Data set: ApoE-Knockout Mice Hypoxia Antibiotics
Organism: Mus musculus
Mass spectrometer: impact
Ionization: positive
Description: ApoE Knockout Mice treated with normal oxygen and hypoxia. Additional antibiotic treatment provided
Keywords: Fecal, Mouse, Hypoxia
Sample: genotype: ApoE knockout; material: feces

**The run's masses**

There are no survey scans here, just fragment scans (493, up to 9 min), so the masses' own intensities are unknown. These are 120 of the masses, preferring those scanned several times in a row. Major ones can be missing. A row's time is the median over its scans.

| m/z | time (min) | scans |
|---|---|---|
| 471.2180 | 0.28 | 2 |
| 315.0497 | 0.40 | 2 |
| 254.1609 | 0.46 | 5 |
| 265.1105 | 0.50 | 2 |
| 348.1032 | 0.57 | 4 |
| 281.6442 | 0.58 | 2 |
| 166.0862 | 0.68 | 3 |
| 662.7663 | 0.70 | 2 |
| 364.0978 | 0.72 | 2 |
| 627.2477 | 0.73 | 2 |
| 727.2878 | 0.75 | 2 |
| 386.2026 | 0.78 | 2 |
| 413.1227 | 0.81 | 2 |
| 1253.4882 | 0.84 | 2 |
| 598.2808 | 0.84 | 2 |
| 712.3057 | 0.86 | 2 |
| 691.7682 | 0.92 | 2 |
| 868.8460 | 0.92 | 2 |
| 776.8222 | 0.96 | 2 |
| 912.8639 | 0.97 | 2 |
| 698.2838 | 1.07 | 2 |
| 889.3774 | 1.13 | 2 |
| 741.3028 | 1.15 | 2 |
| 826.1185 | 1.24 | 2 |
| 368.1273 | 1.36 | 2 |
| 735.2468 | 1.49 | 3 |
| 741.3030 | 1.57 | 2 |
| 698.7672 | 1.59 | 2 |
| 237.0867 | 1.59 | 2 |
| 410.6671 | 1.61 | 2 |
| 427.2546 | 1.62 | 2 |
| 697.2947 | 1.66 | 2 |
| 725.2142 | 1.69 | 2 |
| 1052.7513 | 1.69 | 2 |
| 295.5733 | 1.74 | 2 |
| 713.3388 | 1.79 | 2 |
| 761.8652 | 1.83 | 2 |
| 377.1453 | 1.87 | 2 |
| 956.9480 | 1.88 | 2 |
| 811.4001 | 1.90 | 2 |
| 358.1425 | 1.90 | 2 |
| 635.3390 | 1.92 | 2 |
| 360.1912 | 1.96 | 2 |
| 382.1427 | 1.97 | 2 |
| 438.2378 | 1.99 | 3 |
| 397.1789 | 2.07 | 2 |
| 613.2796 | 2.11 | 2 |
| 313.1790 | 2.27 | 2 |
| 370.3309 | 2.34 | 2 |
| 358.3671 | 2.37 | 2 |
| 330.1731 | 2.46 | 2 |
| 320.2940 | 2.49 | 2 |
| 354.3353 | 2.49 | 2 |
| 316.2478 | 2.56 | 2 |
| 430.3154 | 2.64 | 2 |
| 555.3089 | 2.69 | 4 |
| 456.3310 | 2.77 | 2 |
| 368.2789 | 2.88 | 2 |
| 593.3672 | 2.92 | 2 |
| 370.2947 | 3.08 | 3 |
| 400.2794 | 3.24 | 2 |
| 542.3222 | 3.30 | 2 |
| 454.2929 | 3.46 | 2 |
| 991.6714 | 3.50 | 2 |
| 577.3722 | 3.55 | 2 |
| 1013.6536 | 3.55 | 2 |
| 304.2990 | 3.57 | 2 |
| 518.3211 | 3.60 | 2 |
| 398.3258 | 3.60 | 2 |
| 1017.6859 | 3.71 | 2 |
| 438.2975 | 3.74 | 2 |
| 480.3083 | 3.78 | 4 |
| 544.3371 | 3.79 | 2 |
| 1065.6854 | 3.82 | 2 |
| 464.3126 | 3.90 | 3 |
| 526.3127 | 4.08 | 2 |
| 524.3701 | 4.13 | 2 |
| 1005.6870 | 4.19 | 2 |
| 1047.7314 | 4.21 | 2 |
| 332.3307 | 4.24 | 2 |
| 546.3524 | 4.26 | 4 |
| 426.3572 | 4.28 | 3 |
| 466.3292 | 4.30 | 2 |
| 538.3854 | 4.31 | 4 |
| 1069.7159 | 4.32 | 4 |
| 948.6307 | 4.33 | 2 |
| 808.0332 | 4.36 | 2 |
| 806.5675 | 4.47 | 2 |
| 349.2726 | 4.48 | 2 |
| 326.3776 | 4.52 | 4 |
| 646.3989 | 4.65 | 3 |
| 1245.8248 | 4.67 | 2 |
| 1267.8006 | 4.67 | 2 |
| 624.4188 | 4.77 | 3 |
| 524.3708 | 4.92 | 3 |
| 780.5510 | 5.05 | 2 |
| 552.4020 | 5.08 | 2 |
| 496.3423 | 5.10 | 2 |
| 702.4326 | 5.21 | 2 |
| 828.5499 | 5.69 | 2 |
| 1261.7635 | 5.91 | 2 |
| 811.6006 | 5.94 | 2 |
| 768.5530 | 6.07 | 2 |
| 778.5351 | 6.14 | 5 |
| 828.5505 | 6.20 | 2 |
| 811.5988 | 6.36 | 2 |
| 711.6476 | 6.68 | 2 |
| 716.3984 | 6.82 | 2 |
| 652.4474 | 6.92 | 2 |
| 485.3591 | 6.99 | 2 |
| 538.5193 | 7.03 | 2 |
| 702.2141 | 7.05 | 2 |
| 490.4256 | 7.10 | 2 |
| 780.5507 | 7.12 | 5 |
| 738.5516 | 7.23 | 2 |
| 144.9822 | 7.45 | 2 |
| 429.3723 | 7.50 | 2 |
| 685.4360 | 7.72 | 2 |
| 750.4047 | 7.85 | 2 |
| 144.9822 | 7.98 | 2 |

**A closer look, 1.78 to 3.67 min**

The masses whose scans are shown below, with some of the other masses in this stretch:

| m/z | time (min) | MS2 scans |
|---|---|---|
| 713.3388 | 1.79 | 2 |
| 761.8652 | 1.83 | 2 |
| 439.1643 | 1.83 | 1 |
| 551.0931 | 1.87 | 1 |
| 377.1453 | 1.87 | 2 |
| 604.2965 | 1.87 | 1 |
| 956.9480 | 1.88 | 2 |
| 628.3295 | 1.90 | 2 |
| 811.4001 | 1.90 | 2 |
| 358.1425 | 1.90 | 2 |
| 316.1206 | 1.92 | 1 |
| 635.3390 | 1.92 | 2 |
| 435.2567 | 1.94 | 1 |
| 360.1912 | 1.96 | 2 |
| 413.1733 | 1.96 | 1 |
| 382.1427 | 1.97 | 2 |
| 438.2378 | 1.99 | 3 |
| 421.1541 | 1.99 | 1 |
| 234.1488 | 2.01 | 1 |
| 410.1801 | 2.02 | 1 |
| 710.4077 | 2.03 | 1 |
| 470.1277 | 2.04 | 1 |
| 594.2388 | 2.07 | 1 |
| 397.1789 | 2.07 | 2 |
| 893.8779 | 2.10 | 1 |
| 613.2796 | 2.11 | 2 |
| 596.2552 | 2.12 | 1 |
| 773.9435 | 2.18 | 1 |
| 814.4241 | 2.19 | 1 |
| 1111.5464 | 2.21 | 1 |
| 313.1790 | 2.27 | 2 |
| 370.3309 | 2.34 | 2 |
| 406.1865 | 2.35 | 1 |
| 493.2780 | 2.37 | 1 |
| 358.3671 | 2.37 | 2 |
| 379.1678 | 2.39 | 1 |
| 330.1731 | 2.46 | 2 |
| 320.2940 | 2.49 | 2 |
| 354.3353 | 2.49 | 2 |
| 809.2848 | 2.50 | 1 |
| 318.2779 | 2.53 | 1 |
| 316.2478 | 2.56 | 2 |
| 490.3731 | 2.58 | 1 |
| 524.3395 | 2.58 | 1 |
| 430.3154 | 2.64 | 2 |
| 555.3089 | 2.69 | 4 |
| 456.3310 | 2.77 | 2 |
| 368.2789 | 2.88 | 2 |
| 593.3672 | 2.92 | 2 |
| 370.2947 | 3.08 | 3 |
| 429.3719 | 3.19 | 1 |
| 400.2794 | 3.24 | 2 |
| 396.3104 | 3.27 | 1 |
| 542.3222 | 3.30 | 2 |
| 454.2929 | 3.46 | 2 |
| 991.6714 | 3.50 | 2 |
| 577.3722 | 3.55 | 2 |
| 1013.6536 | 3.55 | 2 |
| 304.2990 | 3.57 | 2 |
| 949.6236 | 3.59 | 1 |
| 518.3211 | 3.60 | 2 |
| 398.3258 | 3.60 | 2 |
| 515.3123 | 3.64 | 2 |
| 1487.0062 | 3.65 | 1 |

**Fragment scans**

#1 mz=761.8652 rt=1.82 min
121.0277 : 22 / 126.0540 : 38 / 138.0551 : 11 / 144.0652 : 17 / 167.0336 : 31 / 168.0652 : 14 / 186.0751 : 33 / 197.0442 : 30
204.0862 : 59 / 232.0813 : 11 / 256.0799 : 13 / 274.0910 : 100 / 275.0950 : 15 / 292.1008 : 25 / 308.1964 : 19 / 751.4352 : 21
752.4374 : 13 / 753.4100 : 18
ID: Small ions: 144.0652 C6H10NO3+, 138.0551 C7H8NO2+.

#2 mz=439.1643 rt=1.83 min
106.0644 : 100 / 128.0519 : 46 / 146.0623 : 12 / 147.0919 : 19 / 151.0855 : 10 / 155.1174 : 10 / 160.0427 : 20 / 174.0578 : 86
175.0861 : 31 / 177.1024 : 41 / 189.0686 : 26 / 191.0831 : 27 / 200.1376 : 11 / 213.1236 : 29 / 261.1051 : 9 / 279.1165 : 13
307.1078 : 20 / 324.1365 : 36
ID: Ion C19H27N4O6S+, likely [M+H]+ of C19H26N4O6S; structure open. A better scan would help confirm this. (p = 0.82).
Peak assignments: 324.1365 C15H22N3O3S+; 279.1165 C14H19N2O2S+; 261.1051 C14H17N2OS+; 213.1236 C10H17N2O3+; 200.1376 C9H18N3O2+; 191.0831 C7H15N2O2S+; 177.1024 C10H13N2O+; 175.0861 C10H11N2O+; 174.0578 C7H12NO2S+; 160.0427 C6H10NO2S+; 155.1174 C8H15N2O+; 151.0855 C8H11N2O+; 147.0919 C9H11N2+; 146.0623 C6H12NOS+; 128.0519 C6H10NS+; 106.0644 C7H8N+

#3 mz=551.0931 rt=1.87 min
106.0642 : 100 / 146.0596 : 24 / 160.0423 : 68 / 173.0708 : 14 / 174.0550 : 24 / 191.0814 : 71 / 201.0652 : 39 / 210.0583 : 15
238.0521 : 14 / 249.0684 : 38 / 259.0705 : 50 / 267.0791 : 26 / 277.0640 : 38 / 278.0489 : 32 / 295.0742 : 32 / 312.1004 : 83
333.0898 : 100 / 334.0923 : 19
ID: Small ions: 106.0642 C7H8N+.

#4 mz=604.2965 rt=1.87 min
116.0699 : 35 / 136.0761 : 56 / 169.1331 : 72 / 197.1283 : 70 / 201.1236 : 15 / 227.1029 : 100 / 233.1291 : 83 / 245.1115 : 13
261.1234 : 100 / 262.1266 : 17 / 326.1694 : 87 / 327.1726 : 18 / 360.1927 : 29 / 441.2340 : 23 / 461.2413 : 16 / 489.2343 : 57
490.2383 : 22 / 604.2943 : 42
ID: [M+H]+ of C29H41N5O9; probably beta-casochemotide-1, CC(C)C(NC(=O)C1CCCN1C(=O)C(N)Cc1ccc(O)cc1)C(=O)NC(CCC(=O)O)C(=O)N1CCCC1C(=O)O or a near isomer. (p = 0.73).
Peak assignments: 604.2943 C29H42N5O9+ precursor; 489.2343 C24H33N4O7+; 461.2413 C28H33N2O4+; 441.2340 C20H33N4O7+; 326.1694 C15H24N3O5+; 261.1234 C14H17N2O3+; 245.1115 C10H17N2O5+; 233.1291 C13H17N2O2+; 227.1029 C10H15N2O4+; 201.1236 C9H17N2O3+; 197.1283 C10H17N2O2+; 169.1331 C9H17N2O+; 136.0761 C8H10NO+; 116.0699 C5H10NO2+

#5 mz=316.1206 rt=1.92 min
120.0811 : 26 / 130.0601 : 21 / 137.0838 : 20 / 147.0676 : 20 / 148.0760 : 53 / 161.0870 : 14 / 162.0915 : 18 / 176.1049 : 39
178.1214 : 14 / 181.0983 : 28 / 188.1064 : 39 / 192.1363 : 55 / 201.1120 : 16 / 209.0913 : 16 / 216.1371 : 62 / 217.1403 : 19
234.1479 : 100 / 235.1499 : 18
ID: Small ions: 120.0811 C8H10N+. Often a marker: 120.0811 (phenylalanine immonium); isomers are possible.

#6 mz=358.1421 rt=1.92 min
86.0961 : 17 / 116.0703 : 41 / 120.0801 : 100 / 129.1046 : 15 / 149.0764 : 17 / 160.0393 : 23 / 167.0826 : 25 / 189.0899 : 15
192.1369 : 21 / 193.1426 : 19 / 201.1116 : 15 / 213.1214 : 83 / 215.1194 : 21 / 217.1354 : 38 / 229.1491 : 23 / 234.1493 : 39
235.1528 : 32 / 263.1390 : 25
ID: Ion C15H24N3O5S+, likely [M+H]+ of C15H23N3O5S; structure open. A better scan would help confirm this. (p = 0.78).
Peak assignments: 263.1390 C14H19N2O3+ loss of CH5NO2S; 234.1493 C14H20NO2+; 217.1354 C10H21N2OS+; 215.1194 C10H19N2OS+; 213.1214 C10H17N2O3+; 201.1116 C10H17O4+; 193.1426 C9H21O4+; 192.1369 C12H18NO+; 189.0899 C12H13O2+; 160.0393 C9H6NO2+; 120.0801 C8H10N+; 116.0703 C5H10NO2+; 86.0961 C5H12N+
Ranked candidates: CSCCC(NC(=O)C1CCC(=O)N1)C(=O)N1CCCC1C(=O)O as [M+H]+ (in silico), p=14%; Glu-Met-Pro, CSCCC(NC(=O)C(N)CCC(=O)O)C(=O)N1CCCC1C(=O)O as [M+H-H2O]+, p=3%; none of these, p=83%

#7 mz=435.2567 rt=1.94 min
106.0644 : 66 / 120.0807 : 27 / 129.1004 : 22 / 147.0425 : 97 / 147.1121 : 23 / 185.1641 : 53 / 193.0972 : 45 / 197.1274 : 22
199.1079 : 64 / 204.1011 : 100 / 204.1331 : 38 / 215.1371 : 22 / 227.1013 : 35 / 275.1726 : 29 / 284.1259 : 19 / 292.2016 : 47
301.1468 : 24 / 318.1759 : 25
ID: Small ions: 147.1121 C6H15N2O2+, 120.0807 C8H10N+, 106.0644 C7H8N+. Often a marker: 120.0807 (phenylalanine immonium); isomers are possible.

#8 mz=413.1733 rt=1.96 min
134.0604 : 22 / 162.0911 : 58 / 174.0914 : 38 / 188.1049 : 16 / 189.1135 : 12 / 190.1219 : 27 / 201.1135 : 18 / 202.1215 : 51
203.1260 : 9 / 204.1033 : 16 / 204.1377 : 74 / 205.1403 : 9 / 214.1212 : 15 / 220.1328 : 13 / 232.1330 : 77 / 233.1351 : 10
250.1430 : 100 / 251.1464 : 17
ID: Tentative composition C19H29N2O6S+. A better scan would help confirm this. (p = 0.73).
Peak assignments: 250.1430 C14H20NO3+; 232.1330 C14H18NO2+; 220.1328 C13H18NO2+; 214.1212 C14H16NO+; 204.1377 C13H18NO+; 202.1215 C13H16NO+; 201.1135 C13H15NO+•; 190.1219 C12H16NO+; 189.1135 C12H15NO+•; 174.0914 C11H12NO+; 162.0911 C10H12NO+; 134.0604 C8H8NO+

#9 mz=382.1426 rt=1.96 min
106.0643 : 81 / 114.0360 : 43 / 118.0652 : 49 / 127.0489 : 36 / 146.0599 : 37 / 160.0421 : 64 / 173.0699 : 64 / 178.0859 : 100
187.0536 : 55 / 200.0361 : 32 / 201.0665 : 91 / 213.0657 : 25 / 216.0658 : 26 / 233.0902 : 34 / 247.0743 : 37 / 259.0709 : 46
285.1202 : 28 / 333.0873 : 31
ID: Ion C17H24N3O5S+, likely [M+H]+ of C17H23N3O5S; structure open. A better scan would help confirm this. (p = 0.81).
Peak assignments: 333.0873 C16H17N2O4S+; 259.0709 C13H11N2O4+; 247.0743 C9H15N2O4S+; 233.0902 C12H13N2O3+; 216.0658 C12H10NO3+; 213.0657 C12H9N2O2+; 178.0859 C10H12NO2+; 173.0699 C10H9N2O+; 160.0421 C6H10NO2S+; 146.0599 C9H8NO+; 127.0489 C5H7N2O2+; 118.0652 C8H8N+; 114.0360 C5H8NS+; 106.0643 C7H8N+
Ranked candidates for C17H23N3O5S [M+H]+: COC(=O)C(NC(=O)C(N)c1ccccc1)C1NC(C(=O)O)C(C)(C)S1 (in silico), p=7%; CC1(C)SC(CC(NC(=O)C(N)c2ccccc2)C(=O)O)NC1C(=O)O, p=3%; none of these, p=90%

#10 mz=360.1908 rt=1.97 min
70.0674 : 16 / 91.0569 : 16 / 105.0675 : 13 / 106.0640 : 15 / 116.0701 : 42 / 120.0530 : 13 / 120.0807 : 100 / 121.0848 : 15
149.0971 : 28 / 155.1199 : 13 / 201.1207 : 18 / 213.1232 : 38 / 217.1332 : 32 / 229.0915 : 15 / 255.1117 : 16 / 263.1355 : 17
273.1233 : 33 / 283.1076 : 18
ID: Tentative composition C19H26N3O4+. (p = 0.54).
Peak assignments: 283.1076 C16H15N2O3+; 273.1233 C15H17N2O3+ loss of C4H9NO; 255.1117 C15H15N2O2+; 217.1332 C13H17N2O+; 213.1232 C10H17N2O3+; 120.0807 C8H10N+; 116.0701 C5H10NO2+; 106.0640 C7H8N+
Ranked candidates for C19H25N3O4 [M+H]+: Phe-Pro-Pro, NC(Cc1ccccc1)C(=O)N1CCCC1C(=O)N1CCCC1C(=O)O, p=40%; Pro-Phe-Pro, O=C(NC(Cc1ccccc1)C(=O)N1CCCC1C(=O)O)C1CCCN1, p=4%; none of these, p=56%

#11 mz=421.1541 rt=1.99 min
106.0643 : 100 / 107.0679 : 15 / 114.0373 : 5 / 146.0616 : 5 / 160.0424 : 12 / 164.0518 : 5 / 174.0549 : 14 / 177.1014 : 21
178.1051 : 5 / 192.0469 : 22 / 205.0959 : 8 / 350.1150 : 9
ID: Tentatively CC(N)C(=O)NC(C(=O)NC1C(=O)N2C1SC(C)(C)C2C(=O)O)c1ccccc1 or a related isomer (C19H24N4O5S, [M+H]+). (p = 0.61). Likely class: Peptidomimetics.
Peak assignments: 350.1150 C16H20N3O4S+ loss of C3H5NO; 205.0959 C11H13N2O2+; 192.0469 C10H10NOS+; 177.1014 C10H13N2O+; 174.0549 C10H8NO2+; 164.0518 C9H10NS+; 160.0424 C6H10NO2S+; 114.0373 C5H8NS+; 106.0643 C7H8N+

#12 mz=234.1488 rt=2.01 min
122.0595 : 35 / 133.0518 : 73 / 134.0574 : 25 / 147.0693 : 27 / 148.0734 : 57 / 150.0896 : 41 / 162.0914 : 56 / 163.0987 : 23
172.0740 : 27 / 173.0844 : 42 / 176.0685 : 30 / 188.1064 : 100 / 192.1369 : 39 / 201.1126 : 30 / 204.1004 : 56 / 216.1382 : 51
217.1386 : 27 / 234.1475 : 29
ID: The ion is C14H20NO2+.

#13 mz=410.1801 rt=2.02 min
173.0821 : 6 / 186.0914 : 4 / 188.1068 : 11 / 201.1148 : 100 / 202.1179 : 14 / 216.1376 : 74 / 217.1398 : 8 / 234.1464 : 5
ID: Tentative composition C20H28NO8+. A better scan would help confirm this. (p = 0.70).
Peak assignments: 216.1376 C14H18NO+; 201.1148 C13H15NO+•; 188.1068 C12H14NO+; 186.0914 C12H12NO+

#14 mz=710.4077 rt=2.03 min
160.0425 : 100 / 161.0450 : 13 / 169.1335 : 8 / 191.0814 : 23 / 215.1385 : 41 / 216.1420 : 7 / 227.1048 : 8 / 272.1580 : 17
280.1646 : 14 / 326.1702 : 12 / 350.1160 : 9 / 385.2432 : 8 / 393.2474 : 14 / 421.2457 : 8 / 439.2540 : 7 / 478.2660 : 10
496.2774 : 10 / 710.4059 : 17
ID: Ion C33H56N7O10+, likely [M+H]+ of C33H55N7O10; structure open. (p = 0.85).
Peak assignments: 710.4059 C33H56N7O10+ precursor; 496.2774 C23H38N5O7+; 350.1160 C24H16NO2+; 280.1646 C14H22N3O3+; 215.1385 C10H19N2O3+; 191.0814 C10H11N2O2+; 169.1335 C9H17N2O+
Ranked candidates for C33H55N7O10 [M+H]+: CC(C)CC(NC(=O)C(NC(=O)C1CCCN1C(=O)C(N)CCC(=O)O)C(C)C)C(=O)NCC(=O)N1CCCC1C(=O)NC(C(=O)O)C(C)C, p=48%; none of these, p=52%

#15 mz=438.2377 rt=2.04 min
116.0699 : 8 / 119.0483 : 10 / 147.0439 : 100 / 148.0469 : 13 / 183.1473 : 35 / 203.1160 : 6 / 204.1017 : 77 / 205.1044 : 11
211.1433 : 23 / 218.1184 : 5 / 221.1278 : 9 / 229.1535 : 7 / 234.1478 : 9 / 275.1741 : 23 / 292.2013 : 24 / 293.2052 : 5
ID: [M+H]+ of C25H31N3O4; probably Dicoumaroyl Spermidine, O=C(C=Cc1ccc(O)cc1)NCCCCNCCCNC(=O)C=Cc1ccc(O)cc1 or a near isomer. (p = 0.80).
Peak assignments: 292.2013 C16H26N3O2+; 275.1741 C16H23N2O2+; 234.1478 C14H20NO2+; 229.1535 C11H21N2O3+; 221.1278 C12H17N2O2+; 211.1433 C11H19N2O2+; 204.1017 C12H14NO2+; 203.1160 C12H15N2O+; 147.0439 C9H7O2+; 119.0483 C8H7O+; 116.0699 C5H10NO2+
Ranked candidates for C25H31N3O4 [M+H]+: Dicoumaroyl Spermidine, O=C(C=Cc1ccc(O)cc1)NCCCCNCCCNC(=O)C=Cc1ccc(O)cc1, p=41%; O=C1CC(c2ccc(O)cc2)NCCCN(C(=O)C=Cc2ccc(O)cc2)CCCCN1, p=21%; none of these, p=38%

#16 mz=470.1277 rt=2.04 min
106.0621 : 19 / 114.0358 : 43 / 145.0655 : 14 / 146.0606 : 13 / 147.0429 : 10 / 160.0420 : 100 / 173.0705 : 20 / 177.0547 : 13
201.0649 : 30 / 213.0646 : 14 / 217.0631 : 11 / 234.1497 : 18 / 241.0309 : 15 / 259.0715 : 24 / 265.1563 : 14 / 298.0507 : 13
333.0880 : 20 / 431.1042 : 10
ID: Reads as calcium adduct ion (CaC15H27N4O9Na+). (p = 0.53)

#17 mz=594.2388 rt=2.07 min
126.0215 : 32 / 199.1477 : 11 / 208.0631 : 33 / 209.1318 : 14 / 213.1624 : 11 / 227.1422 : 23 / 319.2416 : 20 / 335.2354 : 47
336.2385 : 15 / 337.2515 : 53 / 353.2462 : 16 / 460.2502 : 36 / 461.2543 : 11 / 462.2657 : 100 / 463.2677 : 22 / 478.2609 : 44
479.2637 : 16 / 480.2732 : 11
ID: Tentative composition C26H44NO10S2+. (p = 0.64).
Peak assignments: 478.2609 C22H40NO10+; 462.2657 C22H40NO9+; 460.2502 C22H38NO9+; 353.2462 C24H33O2+; 337.2515 C24H33O+; 335.2354 C24H31O+; 319.2416 C24H31+; 227.1422 C16H19O+; 213.1624 C16H21+; 209.1318 C16H17+; 208.0631 C7H14NO4S+; 199.1477 C15H19+; 126.0215 C2H8NO3S+

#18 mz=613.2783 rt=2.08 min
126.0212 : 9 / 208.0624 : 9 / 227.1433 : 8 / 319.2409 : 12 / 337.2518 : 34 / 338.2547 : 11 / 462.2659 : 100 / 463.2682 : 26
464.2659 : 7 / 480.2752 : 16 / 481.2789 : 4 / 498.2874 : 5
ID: Tentatively 3-Sulfocholyltaurine, CC(CCC(=O)NCCS(=O)(=O)O)C1CCC2C3C(O)CC4CC(OS(=O)(=O)O)CCC4(C)C3CC(O)C12C or a related isomer (C26H45NO10S2, [M+NH4]+). (p = 0.52). Likely class: Steroids and steroid derivatives.
Peak assignments: 498.2874 C23H48NO6S2+; 464.2659 C22H42NO7S+; 462.2659 C22H40NO9+; 227.1433 C16H19O+; 126.0212 C2H8NO3S+
Ranked candidates for C26H45NO10S2 [M+NH4]+: 3-Sulfocholyltaurine, CC(CCC(=O)NCCS(=O)(=O)O)C1CCC2C3C(O)CC4CC(OS(=O)(=O)O)CCC4(C)C3CC(O)C12C, p=28%; CC(CCC(=O)NCCS(=O)(=O)O)C1CCC2C3C(OS(=O)(=O)O)CC4CC(O)CCC4(C)C3CC(O)C12C, p=14%; CC(CCC(=O)NCCS(=O)(=O)O)C1CCC2C3C(O)CC4CC(O)CCC4(C)C3CC(OS(=O)(=O)O)C12C (in silico), p=3%; none of these, p=55%

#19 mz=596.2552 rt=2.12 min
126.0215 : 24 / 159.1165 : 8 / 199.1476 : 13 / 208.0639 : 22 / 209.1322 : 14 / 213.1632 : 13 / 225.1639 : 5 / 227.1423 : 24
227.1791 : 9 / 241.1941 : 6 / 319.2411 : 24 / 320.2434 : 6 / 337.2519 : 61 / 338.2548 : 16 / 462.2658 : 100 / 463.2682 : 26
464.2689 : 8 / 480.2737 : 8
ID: Appears at about the same time as scan 18, and together they fit one molecule, C26H45NO10S2, as [M+NH4]+ there and [M+H]+ here. Tentatively 3-Sulfocholyltaurine, CC(CCC(=O)NCCS(=O)(=O)O)C1CCC2C3C(O)CC4CC(OS(=O)(=O)O)CCC4(C)C3CC(O)C12C or a related isomer (C26H45NO10S2, [M+H]+). (p = 0.53).
Peak assignments: 462.2658 C22H40NO9+; 337.2519 C24H33O+; 319.2411 C24H31+; 241.1941 C18H25+; 227.1791 C17H23+; 227.1423 C16H19O+; 225.1639 C17H21+; 213.1632 C16H21+; 209.1322 C16H17+; 208.0639 C7H14NO4S+; 199.1476 C15H19+; 159.1165 C12H15+; 126.0215 C2H8NO3S+
Ranked candidates for C26H45NO10S2 [M+H]+: 3-Sulfocholyltaurine, CC(CCC(=O)NCCS(=O)(=O)O)C1CCC2C3C(O)CC4CC(OS(=O)(=O)O)CCC4(C)C3CC(O)C12C, p=40%; CC(CCC(=O)NCCS(=O)(=O)O)C1CCC2C3C(OS(=O)(=O)O)CC4CC(O)CCC4(C)C3CC(O)C12C, p=13%; CC(CCC(=O)NCCS(=O)(=O)O)C1CCC2C3C(OS(=O)(=O)O)C(O)C4CC(O)CCC4(C)C3CCC12C, p=6%; none of these, p=41%

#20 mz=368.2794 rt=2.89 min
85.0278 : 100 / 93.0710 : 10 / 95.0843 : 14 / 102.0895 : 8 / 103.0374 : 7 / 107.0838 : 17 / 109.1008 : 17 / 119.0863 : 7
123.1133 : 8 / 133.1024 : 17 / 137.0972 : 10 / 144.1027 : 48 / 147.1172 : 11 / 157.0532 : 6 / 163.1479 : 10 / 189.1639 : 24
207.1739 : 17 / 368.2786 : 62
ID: The ion is C21H38NO4+. A better scan would help confirm this. (p = 0.96).
Peak assignments: 368.2786 C21H38NO4+ precursor; 207.1739 C14H23O+; 189.1639 C14H21+; 163.1479 C12H19+; 147.1172 C11H15+; 109.1008 C8H13+; 95.0843 C7H11+; 85.0278 C4H5O2+

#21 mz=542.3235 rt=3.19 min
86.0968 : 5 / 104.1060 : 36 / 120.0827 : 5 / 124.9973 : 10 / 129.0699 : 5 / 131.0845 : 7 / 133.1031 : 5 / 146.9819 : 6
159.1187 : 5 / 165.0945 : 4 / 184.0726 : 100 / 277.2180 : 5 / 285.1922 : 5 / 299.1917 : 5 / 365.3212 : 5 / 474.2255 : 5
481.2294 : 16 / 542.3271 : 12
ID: Probably LPC 20:5, C28H48NO7P, as [M+H]+. (p = 0.76).
Peak assignments: 542.3271 C28H49NO7P+ precursor; 365.3212 C27H41+; 184.0726 C5H15NO4P+; 131.0845 C10H11+; 129.0699 C10H9+; 104.1060 C5H14NO+; 86.0968 C5H12N+

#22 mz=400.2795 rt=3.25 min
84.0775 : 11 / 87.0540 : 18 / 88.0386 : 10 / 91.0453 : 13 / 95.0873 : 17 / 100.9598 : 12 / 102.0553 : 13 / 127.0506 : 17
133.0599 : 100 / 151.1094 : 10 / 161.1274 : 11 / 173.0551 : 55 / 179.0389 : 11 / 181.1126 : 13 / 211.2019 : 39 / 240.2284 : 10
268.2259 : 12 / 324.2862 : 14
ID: Tentative composition C20H38N3O5+. (p = 0.56).
Peak assignments: 268.2259 C16H30NO2+; 173.0551 C6H9N2O4+; 161.1274 C7H17N2O2+; 133.0599 C4H9N2O3+; 127.0506 C5H7N2O2+; 102.0553 C4H8NO2+; 88.0386 C3H6NO2+; 87.0540 C3H7N2O+
Ranked candidates for C20H37N3O5 [M+H]+: CCCCCCCCCCCCCC(=O)NCC(=O)NC(CC(N)=O)C(=O)O, p=40%; none of these, p=60%

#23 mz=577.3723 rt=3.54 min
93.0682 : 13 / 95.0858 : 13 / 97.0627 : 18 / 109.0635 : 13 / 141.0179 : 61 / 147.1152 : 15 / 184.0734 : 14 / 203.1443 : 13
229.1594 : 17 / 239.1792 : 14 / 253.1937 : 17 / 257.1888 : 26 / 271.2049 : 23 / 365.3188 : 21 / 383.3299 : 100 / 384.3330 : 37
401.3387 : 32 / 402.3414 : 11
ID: Ion C33H53O8+, likely [M+H]+ of C33H52O8; structure open. (p = 0.81). Likely class: Steroids and steroid derivatives.
Peak assignments: 401.3387 C27H45O2+; 383.3299 C27H43O+; 365.3188 C27H41+; 271.2049 C19H27O+; 257.1888 C18H25O+; 253.1937 C19H25+; 239.1792 C18H23+; 141.0179 C6H5O4+; 109.0635 C7H9O+; 95.0858 C7H11+

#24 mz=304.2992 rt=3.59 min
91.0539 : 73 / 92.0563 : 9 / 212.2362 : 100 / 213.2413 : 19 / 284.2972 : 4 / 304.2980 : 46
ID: Tentatively Benzododecinium, CCCCCCCCCCCC[N+](C)(C)Cc1ccccc1 or a related isomer (C21H38N, [M]+). (p = 0.54). Likely class: Benzene and substituted derivatives. A better scan would help confirm this.
Peak assignments: 304.2980 C21H38N+ precursor; 212.2362 C14H30N+ loss of C7H8; 91.0539 C7H7+

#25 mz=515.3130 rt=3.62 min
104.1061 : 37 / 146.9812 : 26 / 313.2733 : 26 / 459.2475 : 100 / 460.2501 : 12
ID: Mass differences fit C4H8 to 459.2475. Small ions: 104.1061 C5H14NO+. Often a marker: 104.1061 (choline); isomers are possible.

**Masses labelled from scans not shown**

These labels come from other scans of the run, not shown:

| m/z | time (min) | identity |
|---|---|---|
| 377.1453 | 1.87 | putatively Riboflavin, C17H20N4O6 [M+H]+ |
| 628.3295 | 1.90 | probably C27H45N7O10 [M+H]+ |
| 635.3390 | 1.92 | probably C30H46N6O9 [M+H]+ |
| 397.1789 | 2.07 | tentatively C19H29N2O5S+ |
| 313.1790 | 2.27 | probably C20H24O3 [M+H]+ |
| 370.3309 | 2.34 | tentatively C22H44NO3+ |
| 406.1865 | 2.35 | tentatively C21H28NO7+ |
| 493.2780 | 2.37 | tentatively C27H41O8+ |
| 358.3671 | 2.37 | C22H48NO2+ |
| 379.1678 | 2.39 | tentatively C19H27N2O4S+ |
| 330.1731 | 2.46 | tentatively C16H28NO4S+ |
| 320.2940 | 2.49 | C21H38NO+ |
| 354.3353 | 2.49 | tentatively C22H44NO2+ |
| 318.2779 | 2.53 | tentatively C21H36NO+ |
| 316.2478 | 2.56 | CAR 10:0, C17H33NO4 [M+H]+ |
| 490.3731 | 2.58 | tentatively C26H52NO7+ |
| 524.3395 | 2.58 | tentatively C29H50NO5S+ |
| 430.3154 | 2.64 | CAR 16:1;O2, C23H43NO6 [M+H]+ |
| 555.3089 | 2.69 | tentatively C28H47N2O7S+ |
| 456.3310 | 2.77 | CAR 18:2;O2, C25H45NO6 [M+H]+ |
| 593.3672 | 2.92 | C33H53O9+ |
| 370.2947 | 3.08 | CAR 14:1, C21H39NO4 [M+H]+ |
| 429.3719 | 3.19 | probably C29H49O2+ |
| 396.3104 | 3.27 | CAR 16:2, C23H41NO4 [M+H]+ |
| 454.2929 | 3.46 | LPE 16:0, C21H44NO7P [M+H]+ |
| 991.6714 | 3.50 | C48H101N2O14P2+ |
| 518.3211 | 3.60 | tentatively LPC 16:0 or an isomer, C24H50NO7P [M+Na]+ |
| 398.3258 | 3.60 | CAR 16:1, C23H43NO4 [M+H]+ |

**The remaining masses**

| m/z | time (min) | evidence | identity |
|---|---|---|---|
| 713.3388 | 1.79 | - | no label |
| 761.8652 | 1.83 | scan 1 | no label |
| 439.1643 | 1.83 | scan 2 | probably C19H26N4O6S [M+H]+ |
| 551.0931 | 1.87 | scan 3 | no label |
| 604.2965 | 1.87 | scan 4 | likely beta-casochemotide-1 or an isomer, C29H41N5O9 [M+H]+ |
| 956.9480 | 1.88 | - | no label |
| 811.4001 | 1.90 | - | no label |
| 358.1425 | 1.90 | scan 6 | probably C15H23N3O5S [M+H]+ |
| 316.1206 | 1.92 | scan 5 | no label |
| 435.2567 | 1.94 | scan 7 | no label |
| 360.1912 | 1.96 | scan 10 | tentatively C19H26N3O4+ |
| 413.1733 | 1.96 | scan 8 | tentatively C19H29N2O6S+ |
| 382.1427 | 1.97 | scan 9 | probably C17H23N3O5S [M+H]+ |
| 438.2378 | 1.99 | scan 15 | likely Dicoumaroyl Spermidine or an isomer, C25H31N3O4 [M+H]+ |
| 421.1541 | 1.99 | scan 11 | tentatively CC(N)C(=O)NC(C(=O)NC1C(=O)N2C1SC(C)(C)C2C(=O)O)c1ccccc1 or an isomer, C19H24N4O5S [M+H]+ |
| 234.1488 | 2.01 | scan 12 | probably C14H20NO2+ |
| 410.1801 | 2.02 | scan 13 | tentatively C20H28NO8+ |
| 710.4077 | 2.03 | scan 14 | probably C33H55N7O10 [M+H]+ |
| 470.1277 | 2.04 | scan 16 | probably a calcium adduct ion |
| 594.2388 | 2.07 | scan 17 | tentatively C26H44NO10S2+ |
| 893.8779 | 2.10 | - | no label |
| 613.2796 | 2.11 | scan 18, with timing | probably [M+NH4]+ of the molecule that gives 596.2552 (tentatively 3-Sulfocholyltaurine or an isomer) |
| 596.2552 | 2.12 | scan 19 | tentatively 3-Sulfocholyltaurine or an isomer, C26H45NO10S2 [M+H]+ |
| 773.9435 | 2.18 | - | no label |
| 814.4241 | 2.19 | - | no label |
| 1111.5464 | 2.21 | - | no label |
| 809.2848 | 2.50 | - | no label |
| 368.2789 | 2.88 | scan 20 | probably C21H38NO4+ |
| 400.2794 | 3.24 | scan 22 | tentatively C20H38N3O5+ |
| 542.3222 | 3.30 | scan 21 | likely LPC 20:5, C28H48NO7P [M+H]+ |
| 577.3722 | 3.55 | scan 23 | probably C33H52O8 [M+H]+ |
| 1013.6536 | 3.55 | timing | probably [2M+Na]+ of the molecule that gives 518.3211 (tentatively LPC 16:0 or an isomer) |
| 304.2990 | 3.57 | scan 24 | tentatively Benzododecinium or an isomer, C21H38N [M]+, usually a lab contaminant |
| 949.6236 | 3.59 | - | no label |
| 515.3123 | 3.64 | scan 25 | no label |
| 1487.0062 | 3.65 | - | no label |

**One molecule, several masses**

- At 2.12 min, 2 masses probably come from one molecule, tentatively 3-Sulfocholyltaurine or an isomer (C26H45NO10S2): 596.2552 [M+H]+ and 613.2796 [M+NH4]+.
- At 3.60 min, 2 masses probably come from one molecule, tentatively LPC 16:0 or an isomer (C24H50NO7P): 518.3211 [M+Na]+ and 1013.6536 [2M+Na]+.